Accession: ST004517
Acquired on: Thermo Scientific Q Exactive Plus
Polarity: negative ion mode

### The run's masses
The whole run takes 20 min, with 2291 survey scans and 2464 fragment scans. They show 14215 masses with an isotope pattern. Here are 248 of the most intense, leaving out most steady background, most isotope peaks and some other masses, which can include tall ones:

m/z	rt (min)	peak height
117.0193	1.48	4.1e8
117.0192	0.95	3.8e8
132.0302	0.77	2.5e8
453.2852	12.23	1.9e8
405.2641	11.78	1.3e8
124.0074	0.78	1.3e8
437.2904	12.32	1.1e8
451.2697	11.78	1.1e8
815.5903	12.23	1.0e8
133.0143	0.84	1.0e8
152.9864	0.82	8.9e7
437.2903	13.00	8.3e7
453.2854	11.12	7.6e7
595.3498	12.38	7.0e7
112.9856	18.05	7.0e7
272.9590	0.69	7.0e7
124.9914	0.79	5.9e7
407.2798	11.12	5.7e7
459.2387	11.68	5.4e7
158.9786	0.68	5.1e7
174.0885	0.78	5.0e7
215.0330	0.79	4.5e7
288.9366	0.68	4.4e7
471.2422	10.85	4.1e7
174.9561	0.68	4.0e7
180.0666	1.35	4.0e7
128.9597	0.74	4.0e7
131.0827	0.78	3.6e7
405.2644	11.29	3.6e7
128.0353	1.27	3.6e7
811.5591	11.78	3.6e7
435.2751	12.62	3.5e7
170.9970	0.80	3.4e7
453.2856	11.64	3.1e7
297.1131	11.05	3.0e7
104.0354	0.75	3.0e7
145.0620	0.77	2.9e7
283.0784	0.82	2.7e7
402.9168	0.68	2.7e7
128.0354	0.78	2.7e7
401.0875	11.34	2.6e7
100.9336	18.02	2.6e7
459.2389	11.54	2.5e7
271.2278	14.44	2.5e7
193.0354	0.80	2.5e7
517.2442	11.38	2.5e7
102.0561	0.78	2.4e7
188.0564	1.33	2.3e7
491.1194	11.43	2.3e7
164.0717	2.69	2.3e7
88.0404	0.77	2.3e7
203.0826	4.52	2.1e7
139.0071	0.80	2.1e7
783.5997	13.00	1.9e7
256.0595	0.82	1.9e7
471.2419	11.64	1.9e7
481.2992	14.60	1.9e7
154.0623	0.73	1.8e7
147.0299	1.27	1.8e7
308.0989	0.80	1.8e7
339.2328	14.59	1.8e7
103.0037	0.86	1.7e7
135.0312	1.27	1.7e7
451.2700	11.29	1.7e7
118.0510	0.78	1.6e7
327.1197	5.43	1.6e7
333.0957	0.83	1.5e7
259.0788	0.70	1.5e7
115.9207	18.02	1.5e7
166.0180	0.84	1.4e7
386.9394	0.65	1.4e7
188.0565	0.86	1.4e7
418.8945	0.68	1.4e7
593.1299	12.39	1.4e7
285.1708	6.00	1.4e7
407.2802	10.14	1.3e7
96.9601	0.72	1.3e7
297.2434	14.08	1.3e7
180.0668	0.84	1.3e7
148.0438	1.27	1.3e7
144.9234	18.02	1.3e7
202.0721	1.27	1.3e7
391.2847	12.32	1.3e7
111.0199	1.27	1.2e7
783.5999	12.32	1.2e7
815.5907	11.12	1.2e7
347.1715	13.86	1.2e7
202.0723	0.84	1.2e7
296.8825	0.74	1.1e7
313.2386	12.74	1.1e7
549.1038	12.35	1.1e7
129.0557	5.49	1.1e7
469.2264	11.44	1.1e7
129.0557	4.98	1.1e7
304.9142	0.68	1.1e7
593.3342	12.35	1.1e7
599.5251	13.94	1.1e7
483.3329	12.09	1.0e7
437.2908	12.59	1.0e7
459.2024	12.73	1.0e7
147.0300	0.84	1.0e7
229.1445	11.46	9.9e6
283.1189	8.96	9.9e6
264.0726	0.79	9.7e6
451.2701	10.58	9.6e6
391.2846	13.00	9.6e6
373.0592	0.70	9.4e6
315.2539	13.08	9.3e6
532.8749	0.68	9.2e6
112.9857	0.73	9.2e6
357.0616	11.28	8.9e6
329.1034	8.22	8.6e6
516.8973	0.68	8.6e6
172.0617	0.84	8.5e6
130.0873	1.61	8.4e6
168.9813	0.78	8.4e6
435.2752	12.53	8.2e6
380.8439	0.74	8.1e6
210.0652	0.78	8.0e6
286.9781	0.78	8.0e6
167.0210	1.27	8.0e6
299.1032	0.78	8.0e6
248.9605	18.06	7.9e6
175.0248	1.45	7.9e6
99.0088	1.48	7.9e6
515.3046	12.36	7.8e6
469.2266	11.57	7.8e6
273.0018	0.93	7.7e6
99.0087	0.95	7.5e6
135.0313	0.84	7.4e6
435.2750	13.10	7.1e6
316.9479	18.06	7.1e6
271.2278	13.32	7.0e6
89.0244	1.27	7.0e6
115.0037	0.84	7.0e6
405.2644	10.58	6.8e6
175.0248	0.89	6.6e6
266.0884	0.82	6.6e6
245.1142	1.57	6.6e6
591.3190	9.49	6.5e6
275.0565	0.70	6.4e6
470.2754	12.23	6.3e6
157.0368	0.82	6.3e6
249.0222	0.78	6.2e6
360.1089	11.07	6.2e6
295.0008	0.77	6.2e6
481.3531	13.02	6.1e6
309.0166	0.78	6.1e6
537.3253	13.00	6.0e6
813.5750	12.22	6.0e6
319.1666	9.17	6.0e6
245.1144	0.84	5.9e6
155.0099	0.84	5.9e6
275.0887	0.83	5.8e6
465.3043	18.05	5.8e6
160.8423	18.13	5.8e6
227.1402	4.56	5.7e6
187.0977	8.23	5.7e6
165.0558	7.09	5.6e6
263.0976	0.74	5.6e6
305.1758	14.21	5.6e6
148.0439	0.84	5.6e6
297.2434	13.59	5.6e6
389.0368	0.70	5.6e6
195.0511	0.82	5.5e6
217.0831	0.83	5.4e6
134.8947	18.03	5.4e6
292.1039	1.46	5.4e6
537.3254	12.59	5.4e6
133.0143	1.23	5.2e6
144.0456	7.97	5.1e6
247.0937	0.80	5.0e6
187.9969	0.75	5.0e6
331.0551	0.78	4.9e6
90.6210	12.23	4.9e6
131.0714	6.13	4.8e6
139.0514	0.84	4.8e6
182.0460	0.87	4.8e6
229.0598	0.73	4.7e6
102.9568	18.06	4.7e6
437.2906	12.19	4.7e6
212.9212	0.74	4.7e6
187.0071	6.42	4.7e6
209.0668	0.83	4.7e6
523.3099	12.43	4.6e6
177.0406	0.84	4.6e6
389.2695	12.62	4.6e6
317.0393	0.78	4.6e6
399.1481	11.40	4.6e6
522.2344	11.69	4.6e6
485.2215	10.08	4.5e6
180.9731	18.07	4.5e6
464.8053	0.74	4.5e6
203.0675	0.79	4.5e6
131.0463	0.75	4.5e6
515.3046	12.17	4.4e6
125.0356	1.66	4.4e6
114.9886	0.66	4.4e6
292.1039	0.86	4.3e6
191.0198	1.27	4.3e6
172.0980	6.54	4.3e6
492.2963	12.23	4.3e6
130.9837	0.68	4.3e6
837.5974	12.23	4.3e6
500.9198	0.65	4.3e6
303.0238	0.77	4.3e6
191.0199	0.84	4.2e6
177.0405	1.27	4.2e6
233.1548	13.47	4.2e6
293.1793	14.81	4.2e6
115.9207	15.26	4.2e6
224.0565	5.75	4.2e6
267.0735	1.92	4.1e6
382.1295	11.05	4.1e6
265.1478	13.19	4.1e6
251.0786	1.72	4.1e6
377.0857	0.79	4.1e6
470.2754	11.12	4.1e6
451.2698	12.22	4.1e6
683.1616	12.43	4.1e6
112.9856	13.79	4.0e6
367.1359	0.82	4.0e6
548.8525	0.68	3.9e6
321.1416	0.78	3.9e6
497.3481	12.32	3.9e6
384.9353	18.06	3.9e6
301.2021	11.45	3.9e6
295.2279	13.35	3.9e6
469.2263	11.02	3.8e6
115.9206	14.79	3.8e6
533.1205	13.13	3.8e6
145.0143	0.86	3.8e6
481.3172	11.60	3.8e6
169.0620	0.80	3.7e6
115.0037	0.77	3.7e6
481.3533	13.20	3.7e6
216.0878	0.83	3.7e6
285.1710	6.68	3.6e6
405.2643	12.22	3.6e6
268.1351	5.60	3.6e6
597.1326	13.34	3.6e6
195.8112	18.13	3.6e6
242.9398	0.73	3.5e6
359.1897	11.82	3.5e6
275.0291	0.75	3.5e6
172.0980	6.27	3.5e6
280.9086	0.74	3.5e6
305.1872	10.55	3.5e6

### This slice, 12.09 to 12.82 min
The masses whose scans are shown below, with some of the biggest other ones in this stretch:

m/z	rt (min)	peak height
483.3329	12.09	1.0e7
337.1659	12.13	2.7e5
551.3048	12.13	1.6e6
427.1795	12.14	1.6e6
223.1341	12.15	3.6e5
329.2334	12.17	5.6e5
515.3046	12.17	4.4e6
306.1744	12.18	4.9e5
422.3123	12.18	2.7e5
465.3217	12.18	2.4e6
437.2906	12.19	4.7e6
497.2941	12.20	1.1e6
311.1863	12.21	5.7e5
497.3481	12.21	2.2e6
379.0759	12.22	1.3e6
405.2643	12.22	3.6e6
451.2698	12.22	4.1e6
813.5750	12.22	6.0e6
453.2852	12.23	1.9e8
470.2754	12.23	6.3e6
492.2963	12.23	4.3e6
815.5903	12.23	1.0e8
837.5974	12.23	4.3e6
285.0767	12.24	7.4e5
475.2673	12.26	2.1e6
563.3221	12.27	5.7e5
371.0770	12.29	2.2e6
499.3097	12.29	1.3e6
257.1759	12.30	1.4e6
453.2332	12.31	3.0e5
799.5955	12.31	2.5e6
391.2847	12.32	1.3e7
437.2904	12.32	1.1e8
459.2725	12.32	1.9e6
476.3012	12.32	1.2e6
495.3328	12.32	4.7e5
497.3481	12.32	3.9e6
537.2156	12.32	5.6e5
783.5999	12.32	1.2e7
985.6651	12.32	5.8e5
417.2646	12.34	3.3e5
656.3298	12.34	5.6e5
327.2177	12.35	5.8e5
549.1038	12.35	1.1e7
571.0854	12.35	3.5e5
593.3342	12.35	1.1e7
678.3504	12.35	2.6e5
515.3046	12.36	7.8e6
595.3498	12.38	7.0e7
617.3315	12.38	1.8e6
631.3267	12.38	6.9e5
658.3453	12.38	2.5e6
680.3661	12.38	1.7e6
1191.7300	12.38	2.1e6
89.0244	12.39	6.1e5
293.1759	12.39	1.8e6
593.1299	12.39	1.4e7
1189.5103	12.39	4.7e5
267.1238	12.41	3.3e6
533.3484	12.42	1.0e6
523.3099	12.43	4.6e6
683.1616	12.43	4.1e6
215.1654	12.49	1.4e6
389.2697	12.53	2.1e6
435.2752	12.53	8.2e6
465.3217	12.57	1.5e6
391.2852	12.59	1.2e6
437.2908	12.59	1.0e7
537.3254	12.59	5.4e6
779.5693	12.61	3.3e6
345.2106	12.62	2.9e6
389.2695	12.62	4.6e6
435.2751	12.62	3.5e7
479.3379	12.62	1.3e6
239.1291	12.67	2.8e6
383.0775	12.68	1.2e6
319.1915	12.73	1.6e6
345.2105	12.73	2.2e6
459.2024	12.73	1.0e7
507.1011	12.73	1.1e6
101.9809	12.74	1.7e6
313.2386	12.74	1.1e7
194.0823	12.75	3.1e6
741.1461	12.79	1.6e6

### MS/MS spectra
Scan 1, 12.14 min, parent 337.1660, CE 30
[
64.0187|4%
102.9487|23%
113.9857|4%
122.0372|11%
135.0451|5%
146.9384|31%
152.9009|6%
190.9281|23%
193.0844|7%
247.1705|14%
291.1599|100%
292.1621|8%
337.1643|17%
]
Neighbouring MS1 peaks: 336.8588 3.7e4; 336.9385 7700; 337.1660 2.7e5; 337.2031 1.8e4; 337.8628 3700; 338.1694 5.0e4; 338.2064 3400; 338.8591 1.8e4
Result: Composition C18H25O6-; not identified further.
Peak assignments:
  337.1643: precursor
  291.1599: C17H23O4-
  247.1705: C16H23O2-
  135.0451: C8H7O2-
  122.0372: C7H6O2-•

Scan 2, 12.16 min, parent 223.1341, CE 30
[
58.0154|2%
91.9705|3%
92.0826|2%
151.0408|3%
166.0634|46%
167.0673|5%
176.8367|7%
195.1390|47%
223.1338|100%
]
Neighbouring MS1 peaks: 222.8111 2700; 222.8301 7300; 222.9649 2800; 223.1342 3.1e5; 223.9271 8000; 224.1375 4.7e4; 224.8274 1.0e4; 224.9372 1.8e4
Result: Likely formula C13H20O3 ([M-H]-, ion C13H19O3-).
Peak assignments:
  223.1338: precursor
  195.1390: C12H19O2-
  166.0634: C9H10O3-•
  151.0408: C8H7O3-

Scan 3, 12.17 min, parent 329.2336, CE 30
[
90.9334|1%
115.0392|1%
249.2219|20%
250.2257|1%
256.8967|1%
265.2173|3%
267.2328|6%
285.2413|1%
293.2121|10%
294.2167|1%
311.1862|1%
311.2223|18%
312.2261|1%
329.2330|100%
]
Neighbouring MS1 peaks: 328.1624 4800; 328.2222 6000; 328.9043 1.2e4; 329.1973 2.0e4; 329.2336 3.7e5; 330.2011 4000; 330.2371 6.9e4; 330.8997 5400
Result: Likely formula C18H34O5 ([M-H]-, ion C18H33O5-). Class: Fatty Acyls.
Peak assignments:
  329.2330: precursor
  311.2223: C18H31O4-
  293.2121: C18H29O3-
  267.2328: C17H31O2-
  265.2173: C17H29O2-
  249.2219: C17H29O-
  115.0392: C5H7O3-

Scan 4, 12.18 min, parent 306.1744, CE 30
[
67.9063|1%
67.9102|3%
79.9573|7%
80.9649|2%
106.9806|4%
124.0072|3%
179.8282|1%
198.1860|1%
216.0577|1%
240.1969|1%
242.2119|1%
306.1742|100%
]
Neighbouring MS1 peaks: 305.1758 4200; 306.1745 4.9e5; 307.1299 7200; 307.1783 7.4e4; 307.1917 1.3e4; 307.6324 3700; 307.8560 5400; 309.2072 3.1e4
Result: Composition C14H28NO4S-; not identified further. Class: Fatty Acyls.
Peak assignments:
  306.1742: precursor
  242.2119: C14H28NO2-
  240.1969: C14H26NO2-
  198.1860: C12H24NO-
  124.0072: C2H6NO3S-
  106.9806: C2H3O3S-
  80.9649: HO3S-

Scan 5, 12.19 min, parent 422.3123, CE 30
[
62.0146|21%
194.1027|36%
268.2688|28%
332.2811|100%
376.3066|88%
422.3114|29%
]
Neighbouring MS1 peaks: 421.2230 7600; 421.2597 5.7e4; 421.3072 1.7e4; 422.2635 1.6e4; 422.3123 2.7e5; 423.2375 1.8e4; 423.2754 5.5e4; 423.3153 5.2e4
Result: Ion formula probably C21H44NO7-.
Peak assignments:
  422.3114: precursor
  376.3066: C20H42NO5-
  332.2811: C18H38NO4-
  194.1027: C7H16NO5-

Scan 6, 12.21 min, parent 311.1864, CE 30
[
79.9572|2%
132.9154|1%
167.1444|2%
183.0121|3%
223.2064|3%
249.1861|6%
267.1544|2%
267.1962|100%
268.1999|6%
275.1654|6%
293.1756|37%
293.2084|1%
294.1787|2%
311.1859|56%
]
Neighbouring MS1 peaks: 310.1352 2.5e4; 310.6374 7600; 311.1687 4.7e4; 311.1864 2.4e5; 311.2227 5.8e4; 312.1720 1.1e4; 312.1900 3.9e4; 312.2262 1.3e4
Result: Likely formula C17H28O5 ([M-H]-, ion C17H27O5-).
Ranked candidates for C17H28O5 [M-H]-:
  11-(2-hydroxy-3,4-dimethyl-5-oxofuran-2-yl)undecanoic acid, CC1=C(C)C(O)(CCCCCCCCCCC(=O)O)OC1=O, p=0.35
  not listed, p=0.65
Peak assignments:
  311.1859: precursor
  293.1756: C17H25O4-
  275.1654: C17H23O3-
  267.1962: C16H27O3-
  249.1861: C16H25O2-

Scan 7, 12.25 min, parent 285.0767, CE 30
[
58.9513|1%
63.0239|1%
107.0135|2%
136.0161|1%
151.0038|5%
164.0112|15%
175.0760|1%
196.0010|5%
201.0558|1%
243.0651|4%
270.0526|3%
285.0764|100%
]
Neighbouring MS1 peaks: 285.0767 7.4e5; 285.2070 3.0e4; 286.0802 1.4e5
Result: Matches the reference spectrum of isosakuranetin. Formula C16H14O5, ion [M-H]-, structure COc1ccc(C2CC(=O)c3c(O)cc(O)cc3O2)cc1. No standard was run, so an isomer is possible. Compound class: Phenylpropanoids and polyketides / Flavonoids.
Peak assignments:
  285.0764: precursor
  270.0526: C15H10O5-•
  243.0651: C14H11O4-

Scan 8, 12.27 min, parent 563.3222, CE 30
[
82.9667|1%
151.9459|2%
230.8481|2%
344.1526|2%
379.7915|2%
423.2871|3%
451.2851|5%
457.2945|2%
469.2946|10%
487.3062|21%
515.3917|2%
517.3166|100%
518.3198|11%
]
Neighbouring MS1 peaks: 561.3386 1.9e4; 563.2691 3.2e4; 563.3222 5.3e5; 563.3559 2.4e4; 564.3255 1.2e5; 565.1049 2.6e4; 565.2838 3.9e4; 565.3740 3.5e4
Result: Composition C31H47O9-; not identified further.
Peak assignments:
  517.3166: C30H45O7-
  487.3062: C29H43O6-
  469.2946: C29H41O5-
  451.2851: C29H39O4-

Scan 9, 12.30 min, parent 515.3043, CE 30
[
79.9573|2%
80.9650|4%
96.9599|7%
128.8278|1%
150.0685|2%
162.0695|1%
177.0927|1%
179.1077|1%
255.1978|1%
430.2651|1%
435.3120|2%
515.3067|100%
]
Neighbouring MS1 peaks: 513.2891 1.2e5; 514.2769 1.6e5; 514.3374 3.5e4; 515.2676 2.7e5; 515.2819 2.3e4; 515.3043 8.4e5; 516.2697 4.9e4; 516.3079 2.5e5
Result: Likely formula C27H48O7S ([M-H]-, ion C27H47O7S-). Class: Steroids and steroid derivatives. This scan alone may not settle the call.
Ranked candidates for C27H48O7S [M-H]-:
  CC(CO)CCCC(C)C1CCC2C3C(O)CC4C(O)C(OS(=O)(=O)O)CCC4(C)C3CCC12C, p=0.12
  CC(CCCC(C)C1CCC2C3C(O)CC4C(O)C(O)CCC4(C)C3CCC12C)COS(=O)(=O)O, p=0.09
  CC(C)C(CCC(C)C1CC(O)C2C3CC(O)C4CC(O)CCC4(C)C3CCC12C)OS(=O)(=O)O, p=0.05
  CC(CCCC(C)C1CCC2C1(C)CCC1C3(C)CCC(O)CC3CC(O)C12O)COS(=O)(=O)O, p=0.04
  not listed, p=0.70
Peak assignments:
  515.3067: precursor
  435.3120: C26H43O5-
  179.1077: C11H15O2-
  177.0927: C11H13O2-
  150.0685: C9H10O2-•
  96.9599: HO4S-
  80.9650: HO3S-

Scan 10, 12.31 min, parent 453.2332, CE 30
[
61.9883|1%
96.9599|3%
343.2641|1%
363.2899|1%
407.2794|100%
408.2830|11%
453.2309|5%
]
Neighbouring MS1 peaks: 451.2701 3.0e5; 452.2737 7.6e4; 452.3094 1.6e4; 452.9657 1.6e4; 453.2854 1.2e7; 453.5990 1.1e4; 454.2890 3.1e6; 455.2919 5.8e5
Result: Ion formula probably C24H37O6S-. This scan alone may not settle the call. Some main peaks are unassigned, so the spectrum may be mixed. The spectrum may be mixed.

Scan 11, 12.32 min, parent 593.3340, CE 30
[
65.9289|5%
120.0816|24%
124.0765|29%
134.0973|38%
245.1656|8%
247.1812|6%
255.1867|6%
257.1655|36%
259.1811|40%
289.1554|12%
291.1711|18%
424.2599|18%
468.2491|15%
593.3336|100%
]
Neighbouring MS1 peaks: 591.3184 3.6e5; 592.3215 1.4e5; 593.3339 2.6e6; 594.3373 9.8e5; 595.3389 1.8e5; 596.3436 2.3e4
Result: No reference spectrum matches. Ranked ion formulas (unconfirmed): C33H45N4O6- 0.20.

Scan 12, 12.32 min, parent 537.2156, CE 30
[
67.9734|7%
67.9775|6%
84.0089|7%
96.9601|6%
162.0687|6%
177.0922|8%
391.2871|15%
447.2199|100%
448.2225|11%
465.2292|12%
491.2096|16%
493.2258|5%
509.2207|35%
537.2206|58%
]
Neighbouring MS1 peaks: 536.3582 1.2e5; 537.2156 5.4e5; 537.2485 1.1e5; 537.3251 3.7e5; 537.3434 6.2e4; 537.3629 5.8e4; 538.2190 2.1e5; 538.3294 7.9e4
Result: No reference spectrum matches. Ranked ion formulas (unconfirmed): C28H30FN4O6- 0.12. Mass differences fit CO to 509.2207. The spectrum may be mixed.

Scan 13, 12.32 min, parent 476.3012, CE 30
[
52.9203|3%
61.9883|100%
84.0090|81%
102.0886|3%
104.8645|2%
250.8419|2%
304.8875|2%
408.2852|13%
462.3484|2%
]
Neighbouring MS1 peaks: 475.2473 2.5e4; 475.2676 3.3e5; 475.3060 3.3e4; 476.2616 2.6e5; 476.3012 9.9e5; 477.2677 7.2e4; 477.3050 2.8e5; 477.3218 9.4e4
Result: Ion formula probably C27H42NO6-. This ion alone may not settle the call.
Peak assignments:
  84.0090: C3H2NO2-

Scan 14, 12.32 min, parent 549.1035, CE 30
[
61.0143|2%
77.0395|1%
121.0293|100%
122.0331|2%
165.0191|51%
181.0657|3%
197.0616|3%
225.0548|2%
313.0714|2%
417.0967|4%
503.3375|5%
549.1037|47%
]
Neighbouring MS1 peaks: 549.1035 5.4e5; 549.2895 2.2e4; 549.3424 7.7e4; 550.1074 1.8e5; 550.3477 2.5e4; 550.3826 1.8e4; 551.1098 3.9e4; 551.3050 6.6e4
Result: Tentatively O=C(O)c1ccc(C(=O)OCCOC(=O)c2ccc(C(=O)OCCOC(=O)c3ccc(C(=O)O)cc3)cc2)cc1 or a related isomer (C28H22O12, [M-H]-).
Ranked candidates for C28H22O12 [M-H]-:
  O=C(O)c1ccc(C(=O)OCCOC(=O)c2ccc(C(=O)OCCOC(=O)c3ccc(C(=O)O)cc3)cc2)cc1, p=0.38
  not listed, p=0.62
Peak assignments:
  549.1037: precursor
  165.0191: C8H5O4-
  121.0293: C7H5O2-

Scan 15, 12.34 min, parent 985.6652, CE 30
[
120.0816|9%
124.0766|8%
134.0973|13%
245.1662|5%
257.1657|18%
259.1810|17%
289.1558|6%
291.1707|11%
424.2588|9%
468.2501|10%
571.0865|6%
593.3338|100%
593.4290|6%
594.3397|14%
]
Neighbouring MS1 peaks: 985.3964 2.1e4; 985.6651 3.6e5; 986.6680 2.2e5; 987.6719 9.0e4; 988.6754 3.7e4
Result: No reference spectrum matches. No confident formula.

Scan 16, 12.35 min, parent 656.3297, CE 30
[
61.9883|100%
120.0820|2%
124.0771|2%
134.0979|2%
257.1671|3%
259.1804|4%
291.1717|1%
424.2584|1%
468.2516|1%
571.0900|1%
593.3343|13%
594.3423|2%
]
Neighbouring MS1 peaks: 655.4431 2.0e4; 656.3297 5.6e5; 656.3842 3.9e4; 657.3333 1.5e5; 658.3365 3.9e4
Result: Precursor ion composition C32H41F3N9O3-; no structure assigned.

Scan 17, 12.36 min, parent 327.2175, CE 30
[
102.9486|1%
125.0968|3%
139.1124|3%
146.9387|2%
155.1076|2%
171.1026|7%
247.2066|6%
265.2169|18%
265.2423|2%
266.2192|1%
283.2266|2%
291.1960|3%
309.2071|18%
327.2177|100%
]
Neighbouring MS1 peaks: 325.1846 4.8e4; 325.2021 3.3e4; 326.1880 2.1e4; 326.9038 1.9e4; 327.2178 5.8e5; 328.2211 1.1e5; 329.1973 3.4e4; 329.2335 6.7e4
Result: Likely formula C18H32O5 ([M-H]-, ion C18H31O5-). Class: Fatty Acyls.
Peak assignments:
  327.2177: precursor
  309.2071: C18H29O4-
  291.1960: C18H27O3-
  265.2169: C17H29O2-
  247.2066: C17H27O-
  171.1026: C9H15O3-
  155.1076: C9H15O2-
  139.1124: C9H15O-
  125.0968: C8H13O-

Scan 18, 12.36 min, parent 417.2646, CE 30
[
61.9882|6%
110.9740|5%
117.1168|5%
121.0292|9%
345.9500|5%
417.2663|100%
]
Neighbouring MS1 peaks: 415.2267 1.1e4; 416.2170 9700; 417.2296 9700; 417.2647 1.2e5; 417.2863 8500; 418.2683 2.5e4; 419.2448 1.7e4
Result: Ion formula probably C25H37O5-.

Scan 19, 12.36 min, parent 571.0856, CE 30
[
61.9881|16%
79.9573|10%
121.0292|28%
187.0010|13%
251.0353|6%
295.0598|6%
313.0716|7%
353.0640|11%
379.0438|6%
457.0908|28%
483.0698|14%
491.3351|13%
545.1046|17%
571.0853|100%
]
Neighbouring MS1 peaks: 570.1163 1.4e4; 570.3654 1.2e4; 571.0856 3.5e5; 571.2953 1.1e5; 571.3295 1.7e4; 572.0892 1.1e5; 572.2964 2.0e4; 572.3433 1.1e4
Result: Appears at about the same time as scan 14, and the two masses fit one molecule, C28H22O12, as [M-H]- there and [M+Na-2H]- here. That would make the ion C28H20NaO12-.
Peak assignments:
  571.0853: precursor
  483.0698: C25H16NaO9-
  379.0438: C18H12NaO8-
  353.0640: C17H14NaO7-
  313.0716: C17H13O6-
  121.0292: C7H5O2-

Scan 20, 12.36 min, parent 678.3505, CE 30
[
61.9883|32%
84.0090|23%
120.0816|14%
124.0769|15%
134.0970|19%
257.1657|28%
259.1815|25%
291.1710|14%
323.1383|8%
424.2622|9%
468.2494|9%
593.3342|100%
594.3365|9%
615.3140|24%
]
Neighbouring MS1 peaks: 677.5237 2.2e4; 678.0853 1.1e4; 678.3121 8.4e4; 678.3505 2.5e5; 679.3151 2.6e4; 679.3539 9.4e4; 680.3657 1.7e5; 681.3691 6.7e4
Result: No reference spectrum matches. No confident formula.

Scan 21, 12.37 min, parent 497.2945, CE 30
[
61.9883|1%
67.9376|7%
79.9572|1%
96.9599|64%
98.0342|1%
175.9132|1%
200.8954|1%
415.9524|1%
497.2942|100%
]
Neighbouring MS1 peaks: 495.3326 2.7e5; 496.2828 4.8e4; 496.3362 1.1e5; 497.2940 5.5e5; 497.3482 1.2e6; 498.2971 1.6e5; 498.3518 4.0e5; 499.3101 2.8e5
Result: Ion formula probably C27H45O6S-. This ion alone may not settle the call. The spectrum may be mixed.
Peak assignments:
  497.2942: precursor
  96.9599: HO4S-

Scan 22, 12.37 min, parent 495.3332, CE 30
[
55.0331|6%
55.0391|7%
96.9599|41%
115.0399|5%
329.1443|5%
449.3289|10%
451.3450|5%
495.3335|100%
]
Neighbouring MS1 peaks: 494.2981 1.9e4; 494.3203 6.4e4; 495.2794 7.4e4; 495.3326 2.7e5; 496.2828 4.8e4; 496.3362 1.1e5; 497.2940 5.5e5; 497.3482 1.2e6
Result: Ion formula probably C28H47O7-.

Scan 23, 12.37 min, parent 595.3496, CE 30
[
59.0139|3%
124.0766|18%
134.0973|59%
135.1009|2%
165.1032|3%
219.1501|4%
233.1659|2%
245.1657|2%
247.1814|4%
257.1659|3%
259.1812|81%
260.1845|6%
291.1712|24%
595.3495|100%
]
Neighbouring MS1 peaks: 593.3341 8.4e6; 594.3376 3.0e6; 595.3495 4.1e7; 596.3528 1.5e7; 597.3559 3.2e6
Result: Likely Stercobilinogen, CCC1C(=O)NC(Cc2[nH]c(Cc3[nH]c(CC4NC(=O)C(C)C4CC)c(C)c3CCC(=O)O)c(CCC(=O)O)c2C)C1C (C33H48N4O6, [M-H]-). Class: Tetrapyrroles and derivatives.
Ranked candidates for C33H48N4O6 [M-H]-:
  Stercobilinogen, CCC1C(=O)NC(Cc2[nH]c(Cc3[nH]c(CC4NC(=O)C(C)C4CC)c(C)c3CCC(=O)O)c(CCC(=O)O)c2C)C1C, p=0.73
  not listed, p=0.27
Peak assignments:
  595.3495: precursor
  291.1712: C16H23N2O3-
  259.1812: C16H23N2O-
  247.1814: C15H23N2O-
  219.1501: C13H19N2O-
  134.0973: C9H12N-
  124.0766: C7H10NO-

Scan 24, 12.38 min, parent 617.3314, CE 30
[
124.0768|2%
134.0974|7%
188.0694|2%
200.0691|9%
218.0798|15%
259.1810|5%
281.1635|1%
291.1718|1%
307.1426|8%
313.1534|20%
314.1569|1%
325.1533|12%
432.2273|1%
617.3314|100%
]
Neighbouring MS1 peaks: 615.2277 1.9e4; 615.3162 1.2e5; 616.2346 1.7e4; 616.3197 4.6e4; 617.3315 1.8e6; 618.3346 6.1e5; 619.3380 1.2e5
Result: Appears at about the same time as scan 23, and the two masses fit one molecule, C33H48N4O6, as [M-H]- there and [M+Na-2H]- here. Tentatively Stercobilinogen, CCC1C(=O)NC(Cc2[nH]c(Cc3[nH]c(CC4NC(=O)C(C)C4CC)c(C)c3CCC(=O)O)c(CCC(=O)O)c2C)C1C (C33H48N4O6, [M+Na-2H]-). Class: Tetrapyrroles and derivatives. This ion alone may not settle the call.
Peak assignments:
  617.3314: precursor
  325.1533: C17H22N2NaO3-
  313.1534: C16H22N2NaO3-
  307.1426: C17H20N2NaO2-
  281.1635: C16H22N2NaO-
  259.1810: C16H23N2O-
  218.0798: C10H13NNaO3-
  200.0691: C10H11NNaO2-
  188.0694: C9H11NNaO2-
  134.0974: C9H12N-
  124.0768: C7H10NO-

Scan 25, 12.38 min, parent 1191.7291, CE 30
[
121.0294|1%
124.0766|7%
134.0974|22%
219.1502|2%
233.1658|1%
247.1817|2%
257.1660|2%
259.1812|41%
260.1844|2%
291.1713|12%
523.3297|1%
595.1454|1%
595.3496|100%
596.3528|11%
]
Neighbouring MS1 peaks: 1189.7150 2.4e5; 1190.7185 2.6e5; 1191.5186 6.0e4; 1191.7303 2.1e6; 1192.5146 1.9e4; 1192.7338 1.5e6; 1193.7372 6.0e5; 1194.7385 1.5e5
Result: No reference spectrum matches. No confident formula.

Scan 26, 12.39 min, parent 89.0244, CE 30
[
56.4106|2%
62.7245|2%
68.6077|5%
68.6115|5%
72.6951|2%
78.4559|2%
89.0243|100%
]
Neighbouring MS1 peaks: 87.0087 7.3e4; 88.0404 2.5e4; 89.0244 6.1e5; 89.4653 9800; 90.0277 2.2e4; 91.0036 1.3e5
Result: Ion formula probably C3H5O3-. This scan alone may not settle the call.

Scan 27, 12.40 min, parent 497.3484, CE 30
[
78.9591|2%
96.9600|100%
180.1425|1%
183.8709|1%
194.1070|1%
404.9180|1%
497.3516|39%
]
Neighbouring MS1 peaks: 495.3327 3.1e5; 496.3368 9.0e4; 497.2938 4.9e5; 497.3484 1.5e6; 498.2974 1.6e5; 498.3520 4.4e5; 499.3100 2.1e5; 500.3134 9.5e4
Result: Ion formula probably C28H49O7-. This scan alone may not settle the call.

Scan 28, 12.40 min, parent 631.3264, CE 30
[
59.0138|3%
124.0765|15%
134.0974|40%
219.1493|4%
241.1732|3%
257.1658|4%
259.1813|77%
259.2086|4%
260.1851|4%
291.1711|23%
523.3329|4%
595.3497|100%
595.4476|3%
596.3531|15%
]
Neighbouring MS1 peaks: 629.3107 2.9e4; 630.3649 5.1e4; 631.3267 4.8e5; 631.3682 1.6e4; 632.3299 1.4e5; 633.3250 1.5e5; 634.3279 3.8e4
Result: Elutes with scan 23, and together they fit one molecule, C33H48N4O6, as [M-H]- there and [M+Cl]- here. Tentatively Stercobilinogen, CCC1C(=O)NC(Cc2[nH]c(Cc3[nH]c(CC4NC(=O)C(C)C4CC)c(C)c3CCC(=O)O)c(CCC(=O)O)c2C)C1C (C33H48N4O6, [M+Cl]-). Class: Tetrapyrroles and derivatives. This ion alone may not settle the call.
Peak assignments:
  595.3497: C33H47N4O6-
  291.1711: C16H23N2O3-
  259.1813: C16H23N2O-
  219.1493: C13H19N2O-
  134.0974: C9H12N-
  124.0765: C7H10NO-

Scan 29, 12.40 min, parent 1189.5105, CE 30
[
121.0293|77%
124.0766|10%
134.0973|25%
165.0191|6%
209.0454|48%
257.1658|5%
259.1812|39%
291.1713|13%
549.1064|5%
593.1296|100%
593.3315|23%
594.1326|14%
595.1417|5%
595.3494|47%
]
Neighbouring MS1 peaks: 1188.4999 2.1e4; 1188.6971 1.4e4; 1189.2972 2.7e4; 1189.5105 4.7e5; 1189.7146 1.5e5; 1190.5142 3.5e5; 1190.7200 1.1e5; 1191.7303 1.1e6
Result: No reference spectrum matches. No confident formula.

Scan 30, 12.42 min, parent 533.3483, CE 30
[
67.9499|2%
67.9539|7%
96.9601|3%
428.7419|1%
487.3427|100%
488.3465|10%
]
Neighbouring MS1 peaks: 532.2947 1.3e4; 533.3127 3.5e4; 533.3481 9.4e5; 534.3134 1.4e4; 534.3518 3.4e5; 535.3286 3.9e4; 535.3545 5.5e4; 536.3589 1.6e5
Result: Composition C31H49O7-; not identified further. Class: Prenol lipids.
Peak assignments:
  487.3427: C30H47O5-

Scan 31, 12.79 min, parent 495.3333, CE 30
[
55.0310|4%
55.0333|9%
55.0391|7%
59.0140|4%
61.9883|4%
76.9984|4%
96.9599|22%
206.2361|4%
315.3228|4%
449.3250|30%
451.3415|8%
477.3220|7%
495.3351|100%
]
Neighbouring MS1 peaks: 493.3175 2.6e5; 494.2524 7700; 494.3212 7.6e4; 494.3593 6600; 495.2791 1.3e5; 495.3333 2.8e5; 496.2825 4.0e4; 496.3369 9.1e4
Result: Ion formula probably C28H47O7-. This scan alone may not settle the call.

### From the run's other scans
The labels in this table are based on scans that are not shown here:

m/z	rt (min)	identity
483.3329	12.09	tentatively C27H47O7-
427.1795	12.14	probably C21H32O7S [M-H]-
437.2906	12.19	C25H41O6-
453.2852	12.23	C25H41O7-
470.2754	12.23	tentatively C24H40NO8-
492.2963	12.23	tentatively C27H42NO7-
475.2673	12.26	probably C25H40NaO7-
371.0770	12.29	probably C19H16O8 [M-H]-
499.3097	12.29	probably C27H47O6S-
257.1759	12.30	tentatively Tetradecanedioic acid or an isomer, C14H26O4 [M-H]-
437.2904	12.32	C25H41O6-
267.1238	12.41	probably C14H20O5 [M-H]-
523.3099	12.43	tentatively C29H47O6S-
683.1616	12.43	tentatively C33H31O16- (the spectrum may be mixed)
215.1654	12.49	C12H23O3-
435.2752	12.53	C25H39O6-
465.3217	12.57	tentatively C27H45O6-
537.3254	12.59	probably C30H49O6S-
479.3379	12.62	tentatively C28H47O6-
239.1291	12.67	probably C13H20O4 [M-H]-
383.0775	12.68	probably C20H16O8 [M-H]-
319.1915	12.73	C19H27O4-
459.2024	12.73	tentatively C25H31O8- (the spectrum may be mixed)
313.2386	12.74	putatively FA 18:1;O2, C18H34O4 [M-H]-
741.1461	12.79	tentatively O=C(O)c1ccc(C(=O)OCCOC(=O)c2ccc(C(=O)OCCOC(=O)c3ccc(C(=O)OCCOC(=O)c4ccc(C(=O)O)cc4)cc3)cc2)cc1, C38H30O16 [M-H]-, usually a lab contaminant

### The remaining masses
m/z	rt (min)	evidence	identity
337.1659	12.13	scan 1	C18H25O6-
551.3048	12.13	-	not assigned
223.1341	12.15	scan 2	probably C13H20O3 [M-H]-
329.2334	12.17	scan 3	probably C18H34O5 [M-H]-
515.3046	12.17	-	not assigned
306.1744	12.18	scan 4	C14H28NO4S-
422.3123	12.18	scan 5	tentatively C21H44NO7-
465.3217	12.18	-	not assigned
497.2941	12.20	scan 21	tentatively C27H45O6S- (the spectrum may be mixed)
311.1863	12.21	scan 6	probably C17H28O5 [M-H]-
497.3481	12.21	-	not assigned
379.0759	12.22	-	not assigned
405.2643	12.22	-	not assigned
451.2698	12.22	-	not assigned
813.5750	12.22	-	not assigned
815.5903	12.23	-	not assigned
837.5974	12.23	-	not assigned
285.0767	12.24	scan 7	putatively isosakuranetin, C16H14O5 [M-H]-
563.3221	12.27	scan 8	C31H47O9-
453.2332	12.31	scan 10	tentatively C24H37O6S- (the spectrum may be mixed)
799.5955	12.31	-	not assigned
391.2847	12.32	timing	probably [M-H]- of the molecule that gives 437.2904 (C24H40O4)
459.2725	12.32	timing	probably [M-H+HCOONa]- of the molecule that gives 437.2904 (C24H40O4)
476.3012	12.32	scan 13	tentatively C27H42NO6-
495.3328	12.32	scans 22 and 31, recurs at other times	tentatively C28H47O7- (perhaps background, or a peak's tail)
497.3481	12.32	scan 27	tentatively C28H49O7-
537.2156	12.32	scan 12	not assigned
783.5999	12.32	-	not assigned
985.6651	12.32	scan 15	not assigned
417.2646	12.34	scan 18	tentatively C25H37O5-
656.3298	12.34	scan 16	C32H41F3N9O3-
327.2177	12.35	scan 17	probably C18H32O5 [M-H]-
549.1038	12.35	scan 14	tentatively O=C(O)c1ccc(C(=O)OCCOC(=O)c2ccc(C(=O)OCCOC(=O)c3ccc(C(=O)O)cc3)cc2)cc1 or an isomer, C28H22O12 [M-H]-, usually a lab contaminant
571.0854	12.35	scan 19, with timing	probably [M+Na-2H]- of the molecule that gives 549.1038 (C28H22O12), usually a lab contaminant
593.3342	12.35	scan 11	not assigned
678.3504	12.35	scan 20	not assigned
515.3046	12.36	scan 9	probably C27H48O7S [M-H]-
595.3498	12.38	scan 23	likely Stercobilinogen, C33H48N4O6 [M-H]-
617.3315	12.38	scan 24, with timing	probably [M+Na-2H]- of the molecule that gives 595.3498 (likely Stercobilinogen)
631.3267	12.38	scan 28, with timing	probably [M+Cl]- of the molecule that gives 595.3498 (likely Stercobilinogen)
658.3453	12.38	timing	probably [M+NO3]- of the molecule that gives 595.3498 (likely Stercobilinogen)
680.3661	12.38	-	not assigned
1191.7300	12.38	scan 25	not assigned
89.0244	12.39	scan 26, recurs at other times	tentatively C3H5O3- (perhaps background, or a peak's tail)
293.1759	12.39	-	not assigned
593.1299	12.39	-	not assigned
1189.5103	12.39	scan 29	not assigned
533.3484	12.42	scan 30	C31H49O7-
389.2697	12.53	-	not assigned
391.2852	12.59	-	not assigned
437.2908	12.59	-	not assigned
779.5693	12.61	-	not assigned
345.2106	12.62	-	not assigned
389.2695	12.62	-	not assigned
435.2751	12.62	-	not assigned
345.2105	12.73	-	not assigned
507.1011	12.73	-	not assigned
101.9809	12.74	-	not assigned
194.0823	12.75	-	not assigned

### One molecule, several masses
- At 12.32 min, 3 masses probably come from one molecule, C24H40O4: 437.2904 [M+HCOO]-, 391.2847 [M-H]- and 459.2725 [M-H+HCOONa]-.
- At 12.35 min, 2 masses probably come from one molecule, tentatively O=C(O)c1ccc(C(=O)OCCOC(=O)c2ccc(C(=O)OCCOC(=O)c3ccc(C(=O)O)cc3)cc2)cc1 or an isomer (C28H22O12), usually a lab contaminant: 549.1038 [M-H]- and 571.0854 [M+Na-2H]-.
- At 12.38 min, 4 masses probably come from one molecule, likely Stercobilinogen (C33H48N4O6): 595.3498 [M-H]-, 631.3267 [M+Cl]-, 658.3453 [M+NO3]- and 617.3315 [M+Na-2H]-.